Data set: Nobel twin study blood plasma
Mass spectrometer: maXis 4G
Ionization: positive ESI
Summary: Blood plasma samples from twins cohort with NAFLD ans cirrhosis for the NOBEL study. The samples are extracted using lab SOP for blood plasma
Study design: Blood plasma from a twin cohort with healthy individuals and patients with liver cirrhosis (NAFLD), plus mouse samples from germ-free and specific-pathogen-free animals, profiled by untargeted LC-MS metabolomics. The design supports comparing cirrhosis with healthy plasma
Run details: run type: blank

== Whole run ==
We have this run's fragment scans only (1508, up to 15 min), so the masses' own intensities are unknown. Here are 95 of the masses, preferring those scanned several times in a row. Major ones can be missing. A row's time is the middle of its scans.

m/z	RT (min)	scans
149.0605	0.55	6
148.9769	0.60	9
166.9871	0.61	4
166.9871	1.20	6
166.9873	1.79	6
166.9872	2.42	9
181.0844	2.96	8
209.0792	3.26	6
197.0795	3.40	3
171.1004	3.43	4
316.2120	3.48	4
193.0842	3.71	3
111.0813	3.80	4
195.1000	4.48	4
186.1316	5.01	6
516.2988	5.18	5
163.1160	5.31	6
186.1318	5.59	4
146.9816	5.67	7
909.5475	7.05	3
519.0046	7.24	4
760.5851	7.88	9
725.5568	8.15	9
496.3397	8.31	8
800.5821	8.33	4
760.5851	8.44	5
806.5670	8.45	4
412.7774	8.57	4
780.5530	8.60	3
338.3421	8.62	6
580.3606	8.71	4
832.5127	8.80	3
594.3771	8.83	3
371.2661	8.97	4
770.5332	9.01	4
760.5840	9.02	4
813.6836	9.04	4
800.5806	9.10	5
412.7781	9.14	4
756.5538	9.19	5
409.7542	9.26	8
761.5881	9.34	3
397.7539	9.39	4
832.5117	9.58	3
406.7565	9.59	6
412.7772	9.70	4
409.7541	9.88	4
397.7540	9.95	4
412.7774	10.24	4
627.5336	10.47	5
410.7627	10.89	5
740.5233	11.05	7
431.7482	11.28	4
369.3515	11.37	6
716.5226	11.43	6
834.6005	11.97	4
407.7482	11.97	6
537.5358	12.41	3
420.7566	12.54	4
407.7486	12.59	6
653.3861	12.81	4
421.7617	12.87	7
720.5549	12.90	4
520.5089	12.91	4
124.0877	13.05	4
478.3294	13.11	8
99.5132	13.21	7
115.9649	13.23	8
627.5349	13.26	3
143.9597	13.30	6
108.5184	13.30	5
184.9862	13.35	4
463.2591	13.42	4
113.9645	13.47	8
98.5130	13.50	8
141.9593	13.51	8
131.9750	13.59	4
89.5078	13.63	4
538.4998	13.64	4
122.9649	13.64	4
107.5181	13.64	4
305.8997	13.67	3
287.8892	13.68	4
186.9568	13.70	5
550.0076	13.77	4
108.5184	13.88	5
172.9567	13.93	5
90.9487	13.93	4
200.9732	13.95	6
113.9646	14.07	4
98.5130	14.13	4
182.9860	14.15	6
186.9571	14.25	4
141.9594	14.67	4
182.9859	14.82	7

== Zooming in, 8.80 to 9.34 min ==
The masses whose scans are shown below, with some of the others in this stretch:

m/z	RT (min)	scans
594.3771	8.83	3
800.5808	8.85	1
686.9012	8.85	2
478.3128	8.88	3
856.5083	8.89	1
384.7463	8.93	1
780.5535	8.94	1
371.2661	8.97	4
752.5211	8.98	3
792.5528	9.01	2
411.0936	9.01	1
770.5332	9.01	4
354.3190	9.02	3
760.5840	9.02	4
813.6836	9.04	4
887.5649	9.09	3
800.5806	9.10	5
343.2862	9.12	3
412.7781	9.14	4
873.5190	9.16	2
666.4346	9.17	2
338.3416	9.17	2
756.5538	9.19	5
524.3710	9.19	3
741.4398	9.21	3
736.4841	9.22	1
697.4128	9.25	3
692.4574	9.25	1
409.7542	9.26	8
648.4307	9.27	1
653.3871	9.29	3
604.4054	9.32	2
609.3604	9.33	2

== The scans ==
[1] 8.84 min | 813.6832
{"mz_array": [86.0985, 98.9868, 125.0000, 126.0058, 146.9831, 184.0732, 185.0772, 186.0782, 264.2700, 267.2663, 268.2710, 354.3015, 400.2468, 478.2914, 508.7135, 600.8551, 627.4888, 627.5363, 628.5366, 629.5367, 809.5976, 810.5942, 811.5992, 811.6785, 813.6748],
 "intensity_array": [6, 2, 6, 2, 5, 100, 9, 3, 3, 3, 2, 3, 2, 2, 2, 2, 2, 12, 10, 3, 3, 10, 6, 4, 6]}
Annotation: C47H94N2O6P+; most likely C47H93N2O6P as [M+H]+. No structure assigned. Confidence 0.90. Likely class: Sphingolipids.
Peak assignments: 125.0000 C2H6O4P+; 184.0732 C5H15NO4P+; 813.6748 C47H94N2O6P+ (precursor)

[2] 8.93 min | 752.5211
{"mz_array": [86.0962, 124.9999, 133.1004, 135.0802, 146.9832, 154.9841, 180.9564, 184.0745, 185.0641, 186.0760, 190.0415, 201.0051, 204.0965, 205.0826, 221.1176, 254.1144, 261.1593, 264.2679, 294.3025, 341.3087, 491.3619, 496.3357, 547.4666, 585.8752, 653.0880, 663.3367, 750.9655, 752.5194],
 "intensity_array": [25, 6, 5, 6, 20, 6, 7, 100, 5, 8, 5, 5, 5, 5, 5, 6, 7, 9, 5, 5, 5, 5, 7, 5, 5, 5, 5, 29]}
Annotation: Ion formula probably C42H75NO8P+.

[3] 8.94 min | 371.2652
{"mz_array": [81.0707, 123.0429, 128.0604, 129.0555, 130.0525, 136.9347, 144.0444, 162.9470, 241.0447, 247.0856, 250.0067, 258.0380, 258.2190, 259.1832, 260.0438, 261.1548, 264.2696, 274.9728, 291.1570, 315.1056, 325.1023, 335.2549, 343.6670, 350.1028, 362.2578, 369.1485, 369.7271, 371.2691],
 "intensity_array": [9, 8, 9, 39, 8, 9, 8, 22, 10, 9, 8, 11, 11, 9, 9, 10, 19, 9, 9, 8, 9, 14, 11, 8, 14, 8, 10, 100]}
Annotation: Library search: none. Formula: undetermined.

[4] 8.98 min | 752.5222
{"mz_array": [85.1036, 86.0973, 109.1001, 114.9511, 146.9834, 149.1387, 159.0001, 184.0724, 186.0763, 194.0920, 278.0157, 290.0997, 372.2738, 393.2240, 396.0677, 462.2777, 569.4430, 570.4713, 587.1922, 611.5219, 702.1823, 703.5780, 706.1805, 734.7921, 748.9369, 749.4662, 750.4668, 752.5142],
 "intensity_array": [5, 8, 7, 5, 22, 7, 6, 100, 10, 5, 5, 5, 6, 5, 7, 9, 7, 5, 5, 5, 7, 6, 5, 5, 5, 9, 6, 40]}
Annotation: Probably PC 34:5, C42H74NO8P, as [M+H]+. Confidence 0.89.
Peak assignments: 86.0973 C5H12N+; 146.9834 C4H4O4P+; 184.0724 C5H15NO4P+; 290.0997 C8H21NO8P+; 372.2738 C20H38NO5+; 462.2777 C26H41NO4P+; 752.5142 C42H75NO8P+ (precursor)

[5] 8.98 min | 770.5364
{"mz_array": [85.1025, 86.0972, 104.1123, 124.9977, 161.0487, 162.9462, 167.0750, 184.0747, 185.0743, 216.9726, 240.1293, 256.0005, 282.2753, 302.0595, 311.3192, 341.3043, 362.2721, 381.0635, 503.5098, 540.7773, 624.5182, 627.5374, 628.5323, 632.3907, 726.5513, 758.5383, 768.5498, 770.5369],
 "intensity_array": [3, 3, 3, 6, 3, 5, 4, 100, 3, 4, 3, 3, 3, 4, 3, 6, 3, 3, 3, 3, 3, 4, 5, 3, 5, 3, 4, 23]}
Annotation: Probably PC 34:4;O, C42H76NO9P, as [M+H]+. A better scan would help confirm this. Confidence 0.74.
Peak assignments: 184.0747 C12H10NO+; 341.3043 C21H41O3+; 628.5323 C40H70NO4+; 770.5369 C42H77NO9P+ (precursor)

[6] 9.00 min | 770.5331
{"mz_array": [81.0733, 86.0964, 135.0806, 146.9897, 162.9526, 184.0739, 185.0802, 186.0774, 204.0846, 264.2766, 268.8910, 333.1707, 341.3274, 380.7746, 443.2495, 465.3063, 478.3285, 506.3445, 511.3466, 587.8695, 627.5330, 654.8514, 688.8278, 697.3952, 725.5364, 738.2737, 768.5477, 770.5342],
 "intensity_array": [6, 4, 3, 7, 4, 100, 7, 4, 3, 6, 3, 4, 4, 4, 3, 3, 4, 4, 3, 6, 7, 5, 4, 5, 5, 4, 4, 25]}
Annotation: C42H77NO9P+; most likely C42H76NO9P as [M+H]+. No structure assigned. Confidence 0.84. Likely class: Glycerophospholipids.
Peak assignments: 86.0964 C5H12N+; 184.0739 C5H15NO4P+; 627.5330 C41H71O4+; 770.5342 C42H77NO9P+ (precursor)

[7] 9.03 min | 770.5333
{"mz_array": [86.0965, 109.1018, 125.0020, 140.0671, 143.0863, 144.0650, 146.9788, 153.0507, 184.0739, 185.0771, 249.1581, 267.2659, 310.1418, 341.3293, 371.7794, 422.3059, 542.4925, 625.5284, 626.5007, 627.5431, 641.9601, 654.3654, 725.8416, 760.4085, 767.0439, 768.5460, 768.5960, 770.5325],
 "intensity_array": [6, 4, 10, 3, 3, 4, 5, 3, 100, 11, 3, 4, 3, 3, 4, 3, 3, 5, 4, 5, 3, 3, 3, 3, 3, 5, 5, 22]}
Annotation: Probably PC 34:4;O, C42H76NO9P, as [M+H]+. Confidence 0.75.
Peak assignments: 86.0965 C5H12N+; 109.1018 C8H13+; 184.0739 C5H15NO4P+; 770.5325 C42H77NO9P+ (precursor)

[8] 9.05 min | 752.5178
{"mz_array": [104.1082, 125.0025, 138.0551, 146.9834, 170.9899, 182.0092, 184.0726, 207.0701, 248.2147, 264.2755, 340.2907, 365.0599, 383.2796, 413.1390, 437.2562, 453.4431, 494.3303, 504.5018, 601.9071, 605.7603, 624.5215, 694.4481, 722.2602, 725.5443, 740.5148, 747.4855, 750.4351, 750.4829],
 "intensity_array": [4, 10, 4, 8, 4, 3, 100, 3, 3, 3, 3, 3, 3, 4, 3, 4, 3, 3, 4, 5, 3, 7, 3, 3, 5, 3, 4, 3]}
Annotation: Probably PC 34:5, C42H74NO8P, as [M+H]+. A better scan would help confirm this. Confidence 0.76.
Peak assignments: 138.0551 C7H8NO2+; 146.9834 C4H4O4P+; 184.0726 C5H15NO4P+

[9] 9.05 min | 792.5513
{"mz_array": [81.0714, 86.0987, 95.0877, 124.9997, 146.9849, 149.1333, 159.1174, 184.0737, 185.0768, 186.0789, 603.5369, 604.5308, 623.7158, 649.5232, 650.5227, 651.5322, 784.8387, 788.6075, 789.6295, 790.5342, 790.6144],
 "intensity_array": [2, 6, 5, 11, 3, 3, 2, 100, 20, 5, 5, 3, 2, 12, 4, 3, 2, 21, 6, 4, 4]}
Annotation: Ion formula probably C45H79NO8P+.
Peak assignments: 124.9997 C2H6O4P+; 184.0737 C5H15NO4P+

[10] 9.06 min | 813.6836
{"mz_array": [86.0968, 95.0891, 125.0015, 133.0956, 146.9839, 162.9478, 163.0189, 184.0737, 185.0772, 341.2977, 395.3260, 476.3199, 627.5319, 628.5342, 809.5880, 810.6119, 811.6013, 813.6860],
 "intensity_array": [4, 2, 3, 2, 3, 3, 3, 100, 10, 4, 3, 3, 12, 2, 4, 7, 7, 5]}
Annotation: C47H94N2O6P+; most likely C47H93N2O6P as [M+H]+. No structure assigned. Confidence 0.89. Likely class: Sphingolipids.
Peak assignments: 86.0968 C5H12N+; 184.0737 C5H15NO4P+; 813.6860 C47H94N2O6P+ (precursor)

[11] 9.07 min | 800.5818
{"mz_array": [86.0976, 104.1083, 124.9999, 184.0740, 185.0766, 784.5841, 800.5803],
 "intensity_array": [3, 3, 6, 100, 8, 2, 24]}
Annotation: Ion formula probably C44H83NO9P+. Confidence 0.88. Likely class: Glycerophospholipids.
Peak assignments: 124.9999 C2H6O4P+; 184.0740 C5H15NO4P+; 800.5803 C44H83NO9P+ (precursor)

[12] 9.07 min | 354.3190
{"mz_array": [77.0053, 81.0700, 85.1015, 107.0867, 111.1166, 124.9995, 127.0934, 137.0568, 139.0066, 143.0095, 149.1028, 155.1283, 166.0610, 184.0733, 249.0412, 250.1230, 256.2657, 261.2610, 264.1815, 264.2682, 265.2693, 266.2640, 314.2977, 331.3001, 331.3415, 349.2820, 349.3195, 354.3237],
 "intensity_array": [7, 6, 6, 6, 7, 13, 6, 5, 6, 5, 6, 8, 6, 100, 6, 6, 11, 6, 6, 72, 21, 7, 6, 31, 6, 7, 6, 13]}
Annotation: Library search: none. Formula: undetermined.

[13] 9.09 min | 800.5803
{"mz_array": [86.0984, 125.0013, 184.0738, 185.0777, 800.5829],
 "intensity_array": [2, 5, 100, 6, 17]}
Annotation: Ion formula probably C44H83NO9P+. Confidence 0.88. Likely class: Glycerophospholipids.
Peak assignments: 184.0738 C5H15NO4P+; 800.5829 C44H83NO9P+ (precursor)

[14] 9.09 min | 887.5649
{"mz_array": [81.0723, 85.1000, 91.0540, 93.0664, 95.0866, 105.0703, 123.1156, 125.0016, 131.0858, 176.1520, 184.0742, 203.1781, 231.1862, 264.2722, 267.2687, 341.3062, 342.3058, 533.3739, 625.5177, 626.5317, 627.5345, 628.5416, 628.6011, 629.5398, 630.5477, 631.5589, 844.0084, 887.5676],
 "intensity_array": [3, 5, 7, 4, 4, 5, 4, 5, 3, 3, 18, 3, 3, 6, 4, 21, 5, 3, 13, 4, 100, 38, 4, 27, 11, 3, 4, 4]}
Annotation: Tentatively the lipid PI 38:4 (C47H83O13P, [M+H]+). Confidence 0.59.
Peak assignments: 91.0540 C7H7+; 105.0703 C8H9+; 267.2687 C18H35O+; 341.3062 C21H41O3+; 627.5345 C41H71O4+; 628.5416 C41H72O4+•; 887.5676 C47H84O13P+ (precursor)

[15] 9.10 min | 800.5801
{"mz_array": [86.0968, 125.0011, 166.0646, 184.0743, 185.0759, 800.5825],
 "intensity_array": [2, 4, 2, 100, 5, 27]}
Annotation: Ion formula probably C44H83NO9P+. Confidence 0.88. Likely class: Glycerophospholipids.
Peak assignments: 184.0743 C5H15NO4P+; 800.5825 C44H83NO9P+ (precursor)

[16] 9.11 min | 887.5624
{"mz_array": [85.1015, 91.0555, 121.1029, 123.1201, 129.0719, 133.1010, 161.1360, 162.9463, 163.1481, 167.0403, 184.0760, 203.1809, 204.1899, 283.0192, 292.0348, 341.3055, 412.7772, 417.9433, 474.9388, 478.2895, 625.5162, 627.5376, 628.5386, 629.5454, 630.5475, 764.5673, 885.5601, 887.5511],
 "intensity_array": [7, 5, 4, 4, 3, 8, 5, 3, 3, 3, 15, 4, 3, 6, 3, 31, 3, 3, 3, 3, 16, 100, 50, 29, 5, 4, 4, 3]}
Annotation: Tentatively the lipid PI 38:4 (C47H83O13P, [M+H]+). Confidence 0.59.
Peak assignments: 85.1015 C6H13+; 133.1010 C10H13+; 341.3055 C21H41O3+; 627.5376 C41H71O4+

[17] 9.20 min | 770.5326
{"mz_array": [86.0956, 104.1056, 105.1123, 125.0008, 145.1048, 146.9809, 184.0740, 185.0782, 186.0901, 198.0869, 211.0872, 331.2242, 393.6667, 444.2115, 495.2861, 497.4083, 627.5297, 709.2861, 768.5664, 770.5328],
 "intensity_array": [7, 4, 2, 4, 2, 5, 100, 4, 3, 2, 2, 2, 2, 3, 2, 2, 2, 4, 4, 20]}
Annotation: Probably PC 34:4;O, C42H76NO9P, as [M+H]+. A better scan would help confirm this. Confidence 0.73.
Peak assignments: 86.0956 C5H12N+; 184.0740 C5H15NO4P+; 770.5328 C42H77NO9P+ (precursor)

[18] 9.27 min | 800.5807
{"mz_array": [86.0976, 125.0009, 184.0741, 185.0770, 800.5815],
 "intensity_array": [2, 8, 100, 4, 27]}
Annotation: Ion formula probably C44H83NO9P+. Confidence 0.88. Likely class: Glycerophospholipids.
Peak assignments: 184.0741 C5H15NO4P+; 800.5815 C44H83NO9P+ (precursor)

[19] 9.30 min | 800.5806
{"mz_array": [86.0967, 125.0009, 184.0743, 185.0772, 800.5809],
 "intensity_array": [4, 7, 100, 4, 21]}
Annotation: Ion formula probably C44H83NO9P+. Confidence 0.88. Likely class: Glycerophospholipids.
Peak assignments: 184.0743 C5H15NO4P+

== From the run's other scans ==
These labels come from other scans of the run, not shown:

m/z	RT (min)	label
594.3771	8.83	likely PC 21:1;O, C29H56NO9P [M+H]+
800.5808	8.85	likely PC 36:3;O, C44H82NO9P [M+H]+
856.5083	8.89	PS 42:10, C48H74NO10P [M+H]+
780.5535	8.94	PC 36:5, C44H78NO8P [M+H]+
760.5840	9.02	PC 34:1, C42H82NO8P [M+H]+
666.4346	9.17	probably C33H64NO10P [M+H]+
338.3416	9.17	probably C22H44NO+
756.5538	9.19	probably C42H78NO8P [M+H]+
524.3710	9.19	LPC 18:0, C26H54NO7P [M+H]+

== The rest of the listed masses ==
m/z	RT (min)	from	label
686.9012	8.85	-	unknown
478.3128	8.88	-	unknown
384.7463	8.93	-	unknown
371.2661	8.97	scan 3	unknown
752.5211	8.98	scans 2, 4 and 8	likely PC 34:5, C42H74NO8P [M+H]+
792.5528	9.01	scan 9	tentatively C45H79NO8P+
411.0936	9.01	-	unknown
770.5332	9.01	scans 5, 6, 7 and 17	likely PC 34:4;O, C42H76NO9P [M+H]+
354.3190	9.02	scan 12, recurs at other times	unknown (perhaps background, or a peak's tail)
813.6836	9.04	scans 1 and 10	probably C47H93N2O6P [M+H]+
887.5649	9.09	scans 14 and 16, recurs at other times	tentatively PI 38:4, C47H83O13P [M+H]+ (perhaps background, or a peak's tail)
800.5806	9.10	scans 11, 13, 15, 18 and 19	tentatively C44H83NO9P+
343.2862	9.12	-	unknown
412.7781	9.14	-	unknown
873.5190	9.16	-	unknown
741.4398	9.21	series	probably a PEG-type polymer or detergent, one of a series 44.026 Da apart in neutral mass
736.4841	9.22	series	probably a PEG-type polymer or detergent, one of a series 44.026 Da apart in neutral mass
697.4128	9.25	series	probably a PEG-type polymer or detergent, one of a series 44.026 Da apart in neutral mass
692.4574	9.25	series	probably a PEG-type polymer or detergent, one of a series 44.026 Da apart in neutral mass
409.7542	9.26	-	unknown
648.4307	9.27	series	probably a PEG-type polymer or detergent, one of a series 44.026 Da apart in neutral mass
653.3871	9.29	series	probably a PEG-type polymer or detergent, one of a series 44.026 Da apart in neutral mass
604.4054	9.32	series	probably a PEG-type polymer or detergent, one of a series 44.026 Da apart in neutral mass
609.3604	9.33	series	probably a PEG-type polymer or detergent, one of a series 44.026 Da apart in neutral mass